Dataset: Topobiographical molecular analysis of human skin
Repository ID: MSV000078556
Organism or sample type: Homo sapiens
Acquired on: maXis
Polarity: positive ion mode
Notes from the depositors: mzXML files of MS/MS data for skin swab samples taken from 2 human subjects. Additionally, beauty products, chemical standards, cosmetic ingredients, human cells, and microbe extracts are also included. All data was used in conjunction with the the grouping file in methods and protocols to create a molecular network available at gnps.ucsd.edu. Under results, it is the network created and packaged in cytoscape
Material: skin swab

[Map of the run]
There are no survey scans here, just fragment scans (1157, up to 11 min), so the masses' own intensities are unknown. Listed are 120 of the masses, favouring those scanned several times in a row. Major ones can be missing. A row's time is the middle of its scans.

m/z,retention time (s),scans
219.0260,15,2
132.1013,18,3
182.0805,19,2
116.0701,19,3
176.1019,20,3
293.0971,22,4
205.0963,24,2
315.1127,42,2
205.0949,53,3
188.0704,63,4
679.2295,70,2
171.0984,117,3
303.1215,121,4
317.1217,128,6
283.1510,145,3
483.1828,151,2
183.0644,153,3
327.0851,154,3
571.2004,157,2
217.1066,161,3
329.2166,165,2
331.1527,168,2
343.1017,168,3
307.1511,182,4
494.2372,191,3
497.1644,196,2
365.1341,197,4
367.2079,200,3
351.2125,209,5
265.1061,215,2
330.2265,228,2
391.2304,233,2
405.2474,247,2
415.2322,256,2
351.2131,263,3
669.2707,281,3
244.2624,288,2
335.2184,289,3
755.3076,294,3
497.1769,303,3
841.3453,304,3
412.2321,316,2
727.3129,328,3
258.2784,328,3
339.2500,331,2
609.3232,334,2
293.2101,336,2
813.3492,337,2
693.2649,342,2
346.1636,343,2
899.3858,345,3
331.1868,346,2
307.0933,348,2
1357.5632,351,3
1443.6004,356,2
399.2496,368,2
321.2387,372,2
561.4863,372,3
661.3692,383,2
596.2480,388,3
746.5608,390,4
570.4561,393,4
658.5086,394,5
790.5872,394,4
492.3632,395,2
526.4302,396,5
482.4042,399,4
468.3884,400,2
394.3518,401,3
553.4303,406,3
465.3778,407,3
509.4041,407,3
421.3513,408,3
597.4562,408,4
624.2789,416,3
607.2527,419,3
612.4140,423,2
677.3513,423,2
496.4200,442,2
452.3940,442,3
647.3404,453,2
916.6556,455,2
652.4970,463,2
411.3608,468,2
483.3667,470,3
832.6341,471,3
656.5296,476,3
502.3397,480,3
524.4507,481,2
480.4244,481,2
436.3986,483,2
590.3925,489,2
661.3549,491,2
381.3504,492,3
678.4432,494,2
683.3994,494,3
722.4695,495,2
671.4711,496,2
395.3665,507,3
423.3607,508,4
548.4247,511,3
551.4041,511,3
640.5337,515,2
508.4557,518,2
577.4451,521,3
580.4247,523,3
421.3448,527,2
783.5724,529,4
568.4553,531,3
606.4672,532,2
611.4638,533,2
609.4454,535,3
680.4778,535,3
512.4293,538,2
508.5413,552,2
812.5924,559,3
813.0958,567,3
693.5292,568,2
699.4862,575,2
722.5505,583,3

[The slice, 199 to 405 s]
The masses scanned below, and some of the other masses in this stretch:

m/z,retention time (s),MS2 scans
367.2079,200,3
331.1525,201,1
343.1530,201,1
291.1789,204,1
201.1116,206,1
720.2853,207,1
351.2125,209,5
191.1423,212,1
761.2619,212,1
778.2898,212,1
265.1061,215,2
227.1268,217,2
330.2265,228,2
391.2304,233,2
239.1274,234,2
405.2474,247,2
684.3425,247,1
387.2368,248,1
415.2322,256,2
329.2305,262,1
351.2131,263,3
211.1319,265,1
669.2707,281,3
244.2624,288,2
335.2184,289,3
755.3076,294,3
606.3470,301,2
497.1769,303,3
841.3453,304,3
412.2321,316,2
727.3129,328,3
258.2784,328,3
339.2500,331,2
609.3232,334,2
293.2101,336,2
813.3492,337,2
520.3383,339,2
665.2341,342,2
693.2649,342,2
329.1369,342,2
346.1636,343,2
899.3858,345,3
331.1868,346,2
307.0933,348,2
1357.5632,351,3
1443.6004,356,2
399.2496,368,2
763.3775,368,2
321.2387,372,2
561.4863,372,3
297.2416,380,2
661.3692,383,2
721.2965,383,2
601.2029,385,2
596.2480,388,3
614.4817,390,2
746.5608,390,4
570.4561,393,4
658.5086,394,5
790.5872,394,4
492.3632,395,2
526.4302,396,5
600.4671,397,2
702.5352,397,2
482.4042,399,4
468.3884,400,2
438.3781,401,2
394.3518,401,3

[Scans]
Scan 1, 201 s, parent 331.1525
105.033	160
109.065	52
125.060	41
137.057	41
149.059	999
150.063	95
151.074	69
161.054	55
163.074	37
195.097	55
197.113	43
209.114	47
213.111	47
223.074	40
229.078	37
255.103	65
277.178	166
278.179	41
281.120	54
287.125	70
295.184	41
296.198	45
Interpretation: Ion formula probably C19H23O5+.
Peak formulas, by exact mass: 105.033 C7H5O+; 109.065 C7H9O+; 125.060 C7H9O2+; 137.057 C8H9O2+ loss of C11H14O3; 149.059 C9H9O2+ loss of C10H14O3; 151.074 C9H11O2+ loss of C10H12O3; 209.114 C12H17O3+ loss of C7H6O2; 213.111 C11H17O4+ loss of C8H6O; 255.103 C16H15O3+ loss of C3H8O2; 287.125 C17H19O4+ loss of C2H4O

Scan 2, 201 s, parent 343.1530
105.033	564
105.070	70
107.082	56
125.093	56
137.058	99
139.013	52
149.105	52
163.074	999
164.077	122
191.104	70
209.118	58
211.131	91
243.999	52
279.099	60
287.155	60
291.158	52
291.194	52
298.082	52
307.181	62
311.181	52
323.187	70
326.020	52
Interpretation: Likely Di(propylene glycol) dibenzoate, CC(COCC(C)OC(=O)c1ccccc1)OC(=O)c1ccccc1 or a close isomer (C20H22O5, [M+H]+). Likely class: Benzene and substituted derivatives.
Peak formulas, by exact mass: 105.033 C7H5O+; 105.070 C8H9+; 137.058 C8H9O2+; 163.074 C10H11O2+ loss of C10H12O3; 191.104 C12H15O2+ loss of C8H8O3; 209.118 C12H17O3+ loss of C8H6O2; 211.131 C12H19O3+ loss of C8H4O2; 279.099 C18H15O3+
Ranked candidates for C20H22O5 [M+H]+: Di(propylene glycol) dibenzoate, CC(COCC(C)OC(=O)c1ccccc1)OC(=O)c1ccccc1, p=43%; 3-(3-benzoyloxypropoxy)propyl benzoate, O=C(OCCCOCCCOC(=O)c1ccccc1)c1ccccc1, p=8%; 2-(2-benzoyloxypropoxy)propyl benzoate, CC(COC(=O)c1ccccc1)OCC(C)OC(=O)c1ccccc1, p=8%; 3-(2-benzoyloxypropoxy)propyl benzoate, CC(COCCCOC(=O)c1ccccc1)OC(=O)c1ccccc1, p=3%; not listed, p=38%

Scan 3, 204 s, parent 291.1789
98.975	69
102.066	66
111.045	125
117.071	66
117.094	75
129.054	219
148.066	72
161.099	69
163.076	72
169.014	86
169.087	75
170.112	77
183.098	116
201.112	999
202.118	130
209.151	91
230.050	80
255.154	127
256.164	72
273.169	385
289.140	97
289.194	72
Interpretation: Ion formula probably C14H27O6+.
Peak formulas, by exact mass: 111.045 C6H7O2+; 117.071 C9H9+; 129.054 C6H9O3+ loss of C8H18O3; 201.112 C10H17O4+ loss of C4H10O2; 209.151 C13H21O2+; 273.169 C14H25O5+ loss of H2O
Ranked candidates for C14H26O6 [M+H]+: bis(2-hydroxybutyl) hexanedioate, CCC(O)COC(=O)CCCCC(=O)OCC(O)CC, p=5%; bis(1-methoxypropan-2-yl) hexanedioate, COCC(C)OC(=O)CCCCC(=O)OC(C)COC, p=4%; bis(2-ethoxyethyl) hexanedioate, CCOCCOC(=O)CCCCC(=O)OCCOCC, p=3%; not listed, p=88%

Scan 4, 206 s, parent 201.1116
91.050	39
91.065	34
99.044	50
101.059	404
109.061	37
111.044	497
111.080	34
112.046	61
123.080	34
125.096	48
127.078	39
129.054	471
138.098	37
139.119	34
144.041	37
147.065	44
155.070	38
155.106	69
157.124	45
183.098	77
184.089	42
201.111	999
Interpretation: Ion formula probably C10H17O4+.
Peak formulas, by exact mass: 99.044 C5H7O2+ loss of C5H10O2; 101.059 C5H9O2+ loss of C5H8O2; 111.044 C6H7O2+ loss of C4H10O2; 111.080 C7H11O+ loss of C3H6O3; 123.080 C8H11O+ loss of C2H6O3; 125.096 C8H13O+ loss of C2H4O3; 129.054 C6H9O3+ loss of C4H8O; 147.065 C6H11O4+ loss of C4H6; 155.070 C8H11O3+ loss of C2H6O; 155.106 C9H15O2+ loss of CH2O2; 201.111 C10H17O4+ (precursor)

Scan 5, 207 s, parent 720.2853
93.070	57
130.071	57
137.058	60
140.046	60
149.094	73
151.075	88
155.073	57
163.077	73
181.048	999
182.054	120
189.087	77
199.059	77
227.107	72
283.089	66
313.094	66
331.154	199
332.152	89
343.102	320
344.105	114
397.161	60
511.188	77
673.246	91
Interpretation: Ion formula probably C35H46NO15+.
Peak formulas, by exact mass: 93.070 C7H9+; 137.058 C8H9O2+; 149.094 C10H13O+; 151.075 C9H11O2+; 181.048 C9H9O4+; 199.059 C9H11O5+; 227.107 C15H15O2+; 331.154 C19H23O5+; 332.152 C11H26NO10+; 343.102 C15H19O9+; 397.161 C23H25O6+; 673.246 C34H41O14+ loss of CH5NO
Ranked candidates for C35H42O15 [M+NH4]+: COc1cc(CC2COC(c3ccc(OC4OC(COC(=O)c5cc(OC)c(O)c(OC)c5)C(O)C(O)C4O)c(OC)c3)C2CO)ccc1O, p=14%; COc1cc(C2c3cc(O)c(OC)cc3CC(CO)C2COC2OC(COC(=O)c3cc(OC)c(O)c(OC)c3)C(O)C(O)C2O)ccc1O, p=4%; not listed, p=82%

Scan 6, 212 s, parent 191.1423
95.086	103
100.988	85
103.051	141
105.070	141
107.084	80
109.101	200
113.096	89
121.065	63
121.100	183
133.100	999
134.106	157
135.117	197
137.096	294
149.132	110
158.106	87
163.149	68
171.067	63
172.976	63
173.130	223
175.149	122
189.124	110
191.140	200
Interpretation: Composition C13H19O+; not identified further.
Peak formulas, by exact mass: 95.086 C7H11+ loss of C6H8O; 105.070 C8H9+ loss of C5H10O; 107.084 C8H11+ loss of C5H8O; 109.101 C8H13+ loss of C5H6O; 113.096 C7H13O+ loss of C6H6; 121.065 C8H9O+ loss of C5H10; 121.100 C9H13+ loss of C4H6O; 133.100 C10H13+ loss of C3H6O; 135.117 C10H15+ loss of C3H4O; 137.096 C9H13O+ loss of C4H6; 149.132 C11H17+ loss of C2H2O; 163.149 C12H19+ loss of CO; 173.130 C13H17+ loss of H2O; 191.140 C13H19O+ (precursor)

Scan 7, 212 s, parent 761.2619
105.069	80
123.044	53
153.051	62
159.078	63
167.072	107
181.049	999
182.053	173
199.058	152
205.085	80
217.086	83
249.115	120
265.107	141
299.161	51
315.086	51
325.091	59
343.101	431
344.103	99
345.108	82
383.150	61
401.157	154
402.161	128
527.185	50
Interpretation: Ion C37H45O17+, likely [M+H]+ of C37H44O17; structure open. Likely class: Lignan glycosides.
Peak formulas, by exact mass: 105.069 C8H9+; 123.044 C7H7O2+; 159.078 C11H11O+; 181.049 C9H9O4+; 199.058 C9H11O5+; 205.085 C12H13O3+; 217.086 C13H13O3+; 265.107 C14H17O5+; 299.161 C19H23O3+; 315.086 C17H15O6+; 325.091 C15H17O8+; 343.101 C15H19O9+; 401.157 C22H25O7+; 527.185 C28H31O10+
Ranked candidates for C37H44O17 [M+H]+: COc1cc(C(=O)OCC2OC(Oc3c(OC)cc(C4OCC5C(c6cc(OC)c(O)c(OC)c6)OCC45)cc3OC)C(O)C(O)C2O)cc(OC)c1O (in silico), p=21%; not listed, p=79%

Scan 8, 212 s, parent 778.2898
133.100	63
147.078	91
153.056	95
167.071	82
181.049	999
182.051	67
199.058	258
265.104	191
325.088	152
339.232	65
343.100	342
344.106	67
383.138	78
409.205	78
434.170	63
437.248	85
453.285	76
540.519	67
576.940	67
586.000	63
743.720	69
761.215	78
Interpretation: Comes out with scan 7, and together they fit one molecule, C37H44O17, as [M+H]+ there and [M+NH4]+ here. The ion is then C37H48NO17+.
Peak formulas, by exact mass: 133.100 C10H13+; 147.078 C10H11O+; 167.071 C9H11O3+; 181.049 C9H9O4+; 199.058 C9H11O5+; 265.104 C14H17O5+; 325.088 C15H17O8+; 343.100 C15H19O9+; 383.138 C29H19O+; 409.205 C18H33O10+; 453.285 C25H41O7+

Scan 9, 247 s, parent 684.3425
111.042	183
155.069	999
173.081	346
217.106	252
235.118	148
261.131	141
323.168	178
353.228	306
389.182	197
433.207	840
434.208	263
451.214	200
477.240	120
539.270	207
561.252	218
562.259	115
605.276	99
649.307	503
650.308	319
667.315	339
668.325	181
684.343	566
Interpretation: Ion C30H54NO16+, likely [M+NH4]+ of C30H50O16; structure open. Likely class: Carboxylic acids and derivatives.
Peak formulas, by exact mass: 111.042 C6H7O2+; 155.069 C8H11O3+; 173.081 C8H13O4+; 217.106 C10H17O5+; 261.131 C12H21O6+; 323.168 C14H27O8+; 389.182 C18H29O9+; 433.207 C20H33O10+; 451.214 C20H35O11+; 539.270 C24H43O13+ loss of C6H11NO3; 605.276 C28H45O14+; 649.307 C30H49O15+ loss of H2O + NH3; 667.315 C30H51O16+ loss of NH3; 684.343 C30H54NO16+ (precursor)
Ranked candidates for C30H50O16 [M+NH4]+: O=C(O)CCCCC(=O)OCCOCCOC(=O)CCCCC(=O)OCCOCCOC(=O)CCCCC(=O)OCCOCCO (in silico), p=16%; not listed, p=84%

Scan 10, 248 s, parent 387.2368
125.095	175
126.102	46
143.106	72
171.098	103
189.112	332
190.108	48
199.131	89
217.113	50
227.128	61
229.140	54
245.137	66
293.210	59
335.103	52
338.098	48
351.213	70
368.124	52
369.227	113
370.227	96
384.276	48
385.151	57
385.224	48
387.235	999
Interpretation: Composition C20H35O7+; not identified further. Another ion of the same compound would help confirm this.
Peak formulas, by exact mass: 125.095 C8H13O+; 143.106 C8H15O2+; 189.112 C9H17O4+ loss of C11H18O3; 199.131 C11H19O3+ loss of C9H16O4; 227.128 C12H19O4+ loss of C8H16O3; 229.140 C12H21O4+ loss of C8H14O3; 245.137 C12H21O5+ loss of C8H14O2; 293.210 C18H29O3+ loss of C2H6O4; 351.213 C20H31O5+ loss of 2 H2O; 369.227 C20H33O6+ loss of H2O; 387.235 C20H35O7+ (precursor)

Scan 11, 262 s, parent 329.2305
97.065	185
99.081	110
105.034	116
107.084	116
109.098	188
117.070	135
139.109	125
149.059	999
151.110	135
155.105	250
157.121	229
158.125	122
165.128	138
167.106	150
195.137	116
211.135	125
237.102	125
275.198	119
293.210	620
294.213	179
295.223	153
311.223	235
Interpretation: Composition C18H33O5+; not identified further.
Peak formulas, by exact mass: 97.065 C6H9O+; 99.081 C6H11O+; 105.034 C7H5O+; 107.084 C8H11+; 117.070 C9H9+; 139.109 C9H15O+ loss of C9H18O4; 149.059 C9H9O2+; 151.110 C10H15O+ loss of C8H18O4; 155.105 C9H15O2+ loss of C9H18O3; 157.121 C9H17O2+ loss of C9H16O3; 165.128 C11H17O+ loss of C7H16O4; 167.106 C10H15O2+ loss of C8H18O3; 195.137 C12H19O2+ loss of C6H14O3; 275.198 C18H27O2+ loss of 3 H2O; 293.210 C18H29O3+ loss of 2 H2O; 311.223 C18H31O4+ loss of H2O

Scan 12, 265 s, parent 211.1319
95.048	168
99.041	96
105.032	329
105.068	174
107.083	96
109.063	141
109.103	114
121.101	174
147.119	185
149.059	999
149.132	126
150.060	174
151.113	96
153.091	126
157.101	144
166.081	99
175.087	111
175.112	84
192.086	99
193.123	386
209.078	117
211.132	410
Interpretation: Composition C12H19O3+; not identified further.
Peak formulas, by exact mass: 95.048 C6H7O+ loss of C6H12O2; 105.032 C7H5O+; 105.068 C8H9+ loss of C4H10O3; 107.083 C8H11+ loss of C4H8O3; 109.063 C7H9O+ loss of C5H10O2; 121.101 C9H13+ loss of C3H6O3; 149.059 C9H9O2+; 149.132 C11H17+ loss of CH2O3; 153.091 C9H13O2+ loss of C3H6O; 157.101 C12H13+ loss of 3 H2O; 175.112 C12H15O+ loss of 2 H2O; 193.123 C12H17O2+ loss of H2O; 211.132 C12H19O3+ (precursor)

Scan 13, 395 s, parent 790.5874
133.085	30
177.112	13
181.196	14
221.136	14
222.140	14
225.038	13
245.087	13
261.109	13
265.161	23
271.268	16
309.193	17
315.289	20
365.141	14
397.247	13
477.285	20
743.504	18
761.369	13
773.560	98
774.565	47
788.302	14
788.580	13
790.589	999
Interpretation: Ion C39H84NO14+, likely [M+NH4]+ of C39H80O14; structure open. This scan alone may not settle the call.
Peak formulas, by exact mass: 133.085 C6H13O3+; 177.112 C8H17O4+; 181.196 C13H25+; 221.136 C10H21O5+; 225.038 C10H9O6+; 261.109 C15H17O4+; 265.161 C12H25O6+; 315.289 C19H39O3+; 365.141 C15H25O10+; 397.247 C29H33O+; 773.560 C39H81O14+ loss of NH3; 790.589 C39H84NO14+ (precursor)
Ranked candidates for C39H80O14 [M+NH4]+: CCCCCCCCCCCCCOCCOCCOCCOCCOCCOCCOCCOCCOCCOCCOCCOCCOCCO, p=31%; CC(C)CCCCCCCCCCOCCOCCOCCOCCOCCOCCOCCOCCOCCOCCOCCOCCOCCO, p=6%; CCCCCCCCCCCCCCCOC(O)COCCOCCOCCOCCOCCOCCOCCOCCOCCOCCOCCO, p=3%; not listed, p=60%

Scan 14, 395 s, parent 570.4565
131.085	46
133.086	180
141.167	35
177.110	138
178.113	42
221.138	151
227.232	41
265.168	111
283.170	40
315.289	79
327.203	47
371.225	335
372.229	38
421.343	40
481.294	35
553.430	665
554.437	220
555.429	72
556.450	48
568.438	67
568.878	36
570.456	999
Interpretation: Ion C29H64NO9+, likely [M+NH4]+ of C29H60O9; structure open. Likely class: Organooxygen compounds. This scan alone may not settle the call.
Peak formulas, by exact mass: 131.085 C10H11+; 133.086 C6H13O3+; 177.110 C8H17O4+; 221.138 C10H21O5+; 327.203 C14H31O8+; 371.225 C16H35O9+ loss of C13H29N; 553.430 C29H61O9+ loss of NH3; 570.456 C29H64NO9+ (precursor)
Ranked candidates for C29H60O9 [M+NH4]+: CCCCCCCCCCCCCOCCOCCOCCOCCOCCOCCOCCOCCO, p=27%; CC(C)CCCCCCCCCCOCCOCCOCCOCCOCCOCCOCCOCCO, p=6%; not listed, p=67%

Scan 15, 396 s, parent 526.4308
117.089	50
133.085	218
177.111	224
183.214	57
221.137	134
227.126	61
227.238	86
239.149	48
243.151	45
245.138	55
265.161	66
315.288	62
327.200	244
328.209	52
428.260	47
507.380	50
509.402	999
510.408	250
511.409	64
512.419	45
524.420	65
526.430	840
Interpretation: Ion C27H60NO8+, likely [M+NH4]+ of C27H56O8; structure open. Likely class: Organooxygen compounds. This scan alone may not settle the call.
Peak formulas, by exact mass: 117.089 C6H13O2+; 227.126 C12H19O4+; 227.238 C15H31O+; 239.149 C10H23O6+; 245.138 C12H21O5+; 265.161 C12H25O6+; 327.200 C14H31O8+ loss of C13H29N; 509.402 C27H57O8+ loss of NH3; 526.430 C27H60NO8+ (precursor)
Ranked candidates for C27H56O8 [M+NH4]+: CCCCCCCCCCCCCOCCOCCOCCOCCOCCOCCOCCO, p=18%; CC(C)CCCCCCCCCCOCCOCCOCCOCCOCCOCCOCCO, p=13%; not listed, p=69%

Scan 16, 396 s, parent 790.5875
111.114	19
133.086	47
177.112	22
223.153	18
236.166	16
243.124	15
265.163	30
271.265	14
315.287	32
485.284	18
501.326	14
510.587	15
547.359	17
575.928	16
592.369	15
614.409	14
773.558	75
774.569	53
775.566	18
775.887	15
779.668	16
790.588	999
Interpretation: Ion formula probably C39H84NO14+. This scan alone may not settle the call.

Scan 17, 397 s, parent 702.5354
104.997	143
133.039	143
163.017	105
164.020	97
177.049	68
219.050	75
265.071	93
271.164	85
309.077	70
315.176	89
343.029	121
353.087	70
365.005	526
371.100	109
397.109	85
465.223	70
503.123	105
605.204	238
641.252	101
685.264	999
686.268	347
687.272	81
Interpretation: Ion formula probably C35H76NO12+. This scan alone may not settle the call.

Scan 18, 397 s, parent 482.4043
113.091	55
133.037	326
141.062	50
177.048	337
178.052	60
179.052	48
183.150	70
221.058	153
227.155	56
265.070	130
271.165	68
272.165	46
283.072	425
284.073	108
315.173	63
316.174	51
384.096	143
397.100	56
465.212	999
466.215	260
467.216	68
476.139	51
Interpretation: Composition C25H56NO7+; not identified further. This scan alone may not settle the call. Much of the strong signal is not assigned to this ion.

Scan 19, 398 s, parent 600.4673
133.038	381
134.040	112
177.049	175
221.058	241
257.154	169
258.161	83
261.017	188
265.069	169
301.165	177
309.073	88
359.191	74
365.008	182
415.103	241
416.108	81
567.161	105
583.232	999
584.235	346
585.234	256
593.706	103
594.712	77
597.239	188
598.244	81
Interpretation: Ion formula probably C30H66NO10+. This scan alone may not settle the call.

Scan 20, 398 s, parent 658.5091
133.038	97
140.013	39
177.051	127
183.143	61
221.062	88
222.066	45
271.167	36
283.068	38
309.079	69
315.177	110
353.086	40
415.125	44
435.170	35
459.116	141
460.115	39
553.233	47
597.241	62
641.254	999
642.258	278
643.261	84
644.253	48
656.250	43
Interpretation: Composition C33H72NO11+; not identified further. This scan alone may not settle the call.

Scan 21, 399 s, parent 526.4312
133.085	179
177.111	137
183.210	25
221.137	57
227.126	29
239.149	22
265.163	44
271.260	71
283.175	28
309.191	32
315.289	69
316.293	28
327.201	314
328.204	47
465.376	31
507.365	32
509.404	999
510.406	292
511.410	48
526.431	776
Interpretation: Ion C27H60NO8+, likely [M+NH4]+ of C27H56O8; structure open. Likely class: Organooxygen compounds.
Peak formulas, by exact mass: 265.163 C12H25O6+; 271.260 C17H35O2+; 327.201 C14H31O8+ loss of C13H29N; 509.404 C27H57O8+ loss of NH3; 526.431 C27H60NO8+ (precursor)
Ranked candidates for C27H56O8 [M+NH4]+: CCCCCCCCCCCCCOCCOCCOCCOCCOCCOCCOCCO, p=23%; CC(C)CCCCCCCCCCOCCOCCOCCOCCOCCOCCOCCO, p=16%; not listed, p=61%

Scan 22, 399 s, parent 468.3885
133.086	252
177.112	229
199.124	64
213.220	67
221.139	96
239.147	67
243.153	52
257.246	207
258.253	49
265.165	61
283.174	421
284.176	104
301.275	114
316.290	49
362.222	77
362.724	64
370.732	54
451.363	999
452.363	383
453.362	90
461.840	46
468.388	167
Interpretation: Tentatively Hexaethylene glycol monododecyl ether, CCCCCCCCCCCCOCCOCCOCCOCCOCCOCCO or a related isomer (C24H50O7, [M+NH4]+). Likely class: Organooxygen compounds.
Peak formulas, by exact mass: 213.220 C14H29O+; 239.147 C10H23O6+; 257.246 C16H33O2+; 283.174 C12H27O7+ loss of C12H27N; 451.363 C24H51O7+ loss of NH3; 468.388 C24H54NO7+ (precursor)
Ranked candidates for C24H50O7 [M+NH4]+: Hexaethylene glycol monododecyl ether, CCCCCCCCCCCCOCCOCCOCCOCCOCCOCCO, p=37%; not listed, p=63%

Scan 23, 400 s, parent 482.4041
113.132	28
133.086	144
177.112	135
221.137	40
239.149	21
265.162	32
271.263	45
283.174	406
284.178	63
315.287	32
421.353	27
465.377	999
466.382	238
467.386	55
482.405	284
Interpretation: Ion C25H56NO7+, likely [M+NH4]+ of C25H52O7; structure open. Likely class: Organooxygen compounds.
Peak formulas, by exact mass: 283.174 C12H27O7+ loss of C13H29N; 465.377 C25H53O7+ loss of NH3; 482.405 C25H56NO7+ (precursor)
Ranked candidates for C25H52O7 [M+NH4]+: CCCCCCCCCCCCCOCCOCCOCCOCCOCCOCCO, p=33%; CC(C)CCCCCCCCCCOCCOCCOCCOCCOCCOCCO, p=15%; not listed, p=52%

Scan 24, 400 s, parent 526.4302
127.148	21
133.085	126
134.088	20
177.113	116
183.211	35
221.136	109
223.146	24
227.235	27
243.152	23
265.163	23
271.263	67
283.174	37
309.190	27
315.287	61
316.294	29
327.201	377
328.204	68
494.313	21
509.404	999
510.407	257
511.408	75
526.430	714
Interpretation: Ion C27H60NO8+, likely [M+NH4]+ of C27H56O8; structure open. Likely class: Organooxygen compounds.
Peak formulas, by exact mass: 271.263 C17H35O2+; 327.201 C14H31O8+ loss of C13H29N; 509.404 C27H57O8+ loss of NH3; 526.430 C27H60NO8+ (precursor)
Ranked candidates for C27H56O8 [M+NH4]+: CCCCCCCCCCCCCOCCOCCOCCOCCOCCOCCOCCO, p=23%; CC(C)CCCCCCCCCCOCCOCCOCCOCCOCCOCCOCCO, p=16%; not listed, p=61%

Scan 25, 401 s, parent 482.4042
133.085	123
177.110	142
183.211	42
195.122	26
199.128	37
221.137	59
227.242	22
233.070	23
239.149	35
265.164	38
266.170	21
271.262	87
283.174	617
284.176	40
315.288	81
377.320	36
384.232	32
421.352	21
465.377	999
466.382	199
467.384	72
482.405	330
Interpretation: Ion C25H56NO7+, likely [M+NH4]+ of C25H52O7; structure open. Likely class: Organooxygen compounds.
Peak formulas, by exact mass: 183.211 C13H27+; 283.174 C12H27O7+ loss of C13H29N; 465.377 C25H53O7+ loss of NH3; 482.405 C25H56NO7+ (precursor)
Ranked candidates for C25H52O7 [M+NH4]+: CCCCCCCCCCCCCOCCOCCOCCOCCOCCOCCO, p=33%; CC(C)CCCCCCCCCCOCCOCCOCCOCCOCCOCCO, p=15%; not listed, p=52%

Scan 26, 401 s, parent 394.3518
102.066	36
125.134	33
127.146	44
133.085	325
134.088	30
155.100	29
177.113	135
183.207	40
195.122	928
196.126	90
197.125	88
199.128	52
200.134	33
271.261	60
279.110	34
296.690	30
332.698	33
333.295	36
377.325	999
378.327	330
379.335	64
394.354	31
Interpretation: Ion formula probably C21H48NO5+. Likely class: Organooxygen compounds.
Peak formulas, by exact mass: 127.146 C9H19+; 195.122 C8H19O5+ loss of C13H29N; 377.325 C21H45O5+ loss of NH3; 394.354 C21H48NO5+ (precursor)
Ranked candidates for C21H44O5 [M+NH4]+: 2-[2-[2-(2-tridecoxyethoxy)ethoxy]ethoxy]ethanol, CCCCCCCCCCCCCOCCOCCOCCOCCO, p=11%; not listed, p=89%

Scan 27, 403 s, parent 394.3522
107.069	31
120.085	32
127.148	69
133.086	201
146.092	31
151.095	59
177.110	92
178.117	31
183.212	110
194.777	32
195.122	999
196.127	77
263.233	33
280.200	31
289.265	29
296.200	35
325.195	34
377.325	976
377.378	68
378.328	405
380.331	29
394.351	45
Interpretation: Ion formula probably C21H48NO5+. Likely class: Organooxygen compounds.
Peak formulas, by exact mass: 127.148 C9H19+; 151.095 C6H15O4+; 183.212 C13H27+; 195.122 C8H19O5+ loss of C13H29N; 377.325 C21H45O5+ loss of NH3; 394.351 C21H48NO5+ (precursor)
Ranked candidates for C21H44O5 [M+NH4]+: 2-[2-[2-(2-tridecoxyethoxy)ethoxy]ethoxy]ethanol, CCCCCCCCCCCCCOCCOCCOCCOCCO, p=11%; not listed, p=89%

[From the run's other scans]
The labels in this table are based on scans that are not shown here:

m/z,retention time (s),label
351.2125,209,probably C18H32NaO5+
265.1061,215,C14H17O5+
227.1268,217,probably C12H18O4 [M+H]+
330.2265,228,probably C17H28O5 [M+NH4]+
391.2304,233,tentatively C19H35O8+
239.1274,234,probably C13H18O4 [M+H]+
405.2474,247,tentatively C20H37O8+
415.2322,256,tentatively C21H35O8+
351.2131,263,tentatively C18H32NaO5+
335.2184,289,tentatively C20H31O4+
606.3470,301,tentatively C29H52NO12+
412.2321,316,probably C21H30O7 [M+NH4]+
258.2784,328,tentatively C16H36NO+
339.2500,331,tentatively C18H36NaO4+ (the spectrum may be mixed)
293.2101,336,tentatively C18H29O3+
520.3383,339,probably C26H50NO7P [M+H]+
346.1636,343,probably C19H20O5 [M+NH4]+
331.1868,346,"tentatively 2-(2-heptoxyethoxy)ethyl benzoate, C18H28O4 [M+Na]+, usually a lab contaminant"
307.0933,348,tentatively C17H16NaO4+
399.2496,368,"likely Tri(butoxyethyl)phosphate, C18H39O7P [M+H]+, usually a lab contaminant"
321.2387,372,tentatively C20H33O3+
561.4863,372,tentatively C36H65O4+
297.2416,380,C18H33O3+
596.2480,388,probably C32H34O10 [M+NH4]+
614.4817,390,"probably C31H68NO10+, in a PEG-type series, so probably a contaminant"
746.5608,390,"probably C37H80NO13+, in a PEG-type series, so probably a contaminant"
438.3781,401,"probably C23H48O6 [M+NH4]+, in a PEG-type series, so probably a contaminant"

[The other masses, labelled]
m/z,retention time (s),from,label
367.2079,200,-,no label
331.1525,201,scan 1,tentatively C19H23O5+
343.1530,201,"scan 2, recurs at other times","likely Di(propylene glycol) dibenzoate or an isomer, C20H22O5 [M+H]+, usually a lab contaminant (perhaps background, or a peak's tail)"
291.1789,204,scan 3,tentatively C14H27O6+
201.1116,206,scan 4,tentatively C10H17O4+
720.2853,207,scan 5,tentatively C35H46NO15+
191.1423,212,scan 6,C13H19O+
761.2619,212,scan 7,probably C37H44O17 [M+H]+
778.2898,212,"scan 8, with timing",probably [M+NH4]+ of the molecule that gives 761.2619 (C37H44O17)
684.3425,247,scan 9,probably C30H50O16 [M+NH4]+
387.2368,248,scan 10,probably C20H35O7+
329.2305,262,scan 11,C18H33O5+
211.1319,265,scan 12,C12H19O3+
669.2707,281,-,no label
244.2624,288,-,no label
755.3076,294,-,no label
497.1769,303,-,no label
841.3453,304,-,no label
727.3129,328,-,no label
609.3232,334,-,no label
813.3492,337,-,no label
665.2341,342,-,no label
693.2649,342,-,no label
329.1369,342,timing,probably [M+H]+ of the molecule that gives 346.1636 (C19H20O5)
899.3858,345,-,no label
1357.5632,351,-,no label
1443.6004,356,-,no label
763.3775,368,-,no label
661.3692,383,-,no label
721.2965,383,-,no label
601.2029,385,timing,probably [M+Na]+ of the molecule that gives 596.2480 (C32H34O10)
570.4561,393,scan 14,"probably C29H60O9 [M+NH4]+, in a PEG-type series, so probably a contaminant"
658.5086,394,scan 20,"probably C33H72NO11+, in a PEG-type series, so probably a contaminant"
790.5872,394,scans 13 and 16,"probably C39H80O14 [M+NH4]+, in a PEG-type series, so probably a contaminant"
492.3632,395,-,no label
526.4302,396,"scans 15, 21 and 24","probably C27H56O8 [M+NH4]+, in a PEG-type series, so probably a contaminant"
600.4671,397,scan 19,"tentatively C30H66NO10+, in a PEG-type series, so probably a contaminant"
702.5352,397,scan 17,"tentatively C35H76NO12+, in a PEG-type series, so probably a contaminant"
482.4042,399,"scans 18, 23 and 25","probably C25H52O7 [M+NH4]+, in a PEG-type series, so probably a contaminant"
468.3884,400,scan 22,"tentatively Hexaethylene glycol monododecyl ether or an isomer, C24H50O7 [M+NH4]+, usually a lab contaminant"
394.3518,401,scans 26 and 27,"tentatively C21H48NO5+, in a PEG-type series, so probably a contaminant"

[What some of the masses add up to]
- At 212 s, 2 masses probably come from one molecule, C37H44O17: 761.2619 [M+H]+ and 778.2898 [M+NH4]+.
- At 343 s, 2 masses probably come from one molecule, C19H20O5: 346.1636 [M+NH4]+ and 329.1369 [M+H]+.
- At 388 s, 2 masses probably come from one molecule, C32H34O10: 596.2480 [M+NH4]+ and 601.2029 [M+Na]+.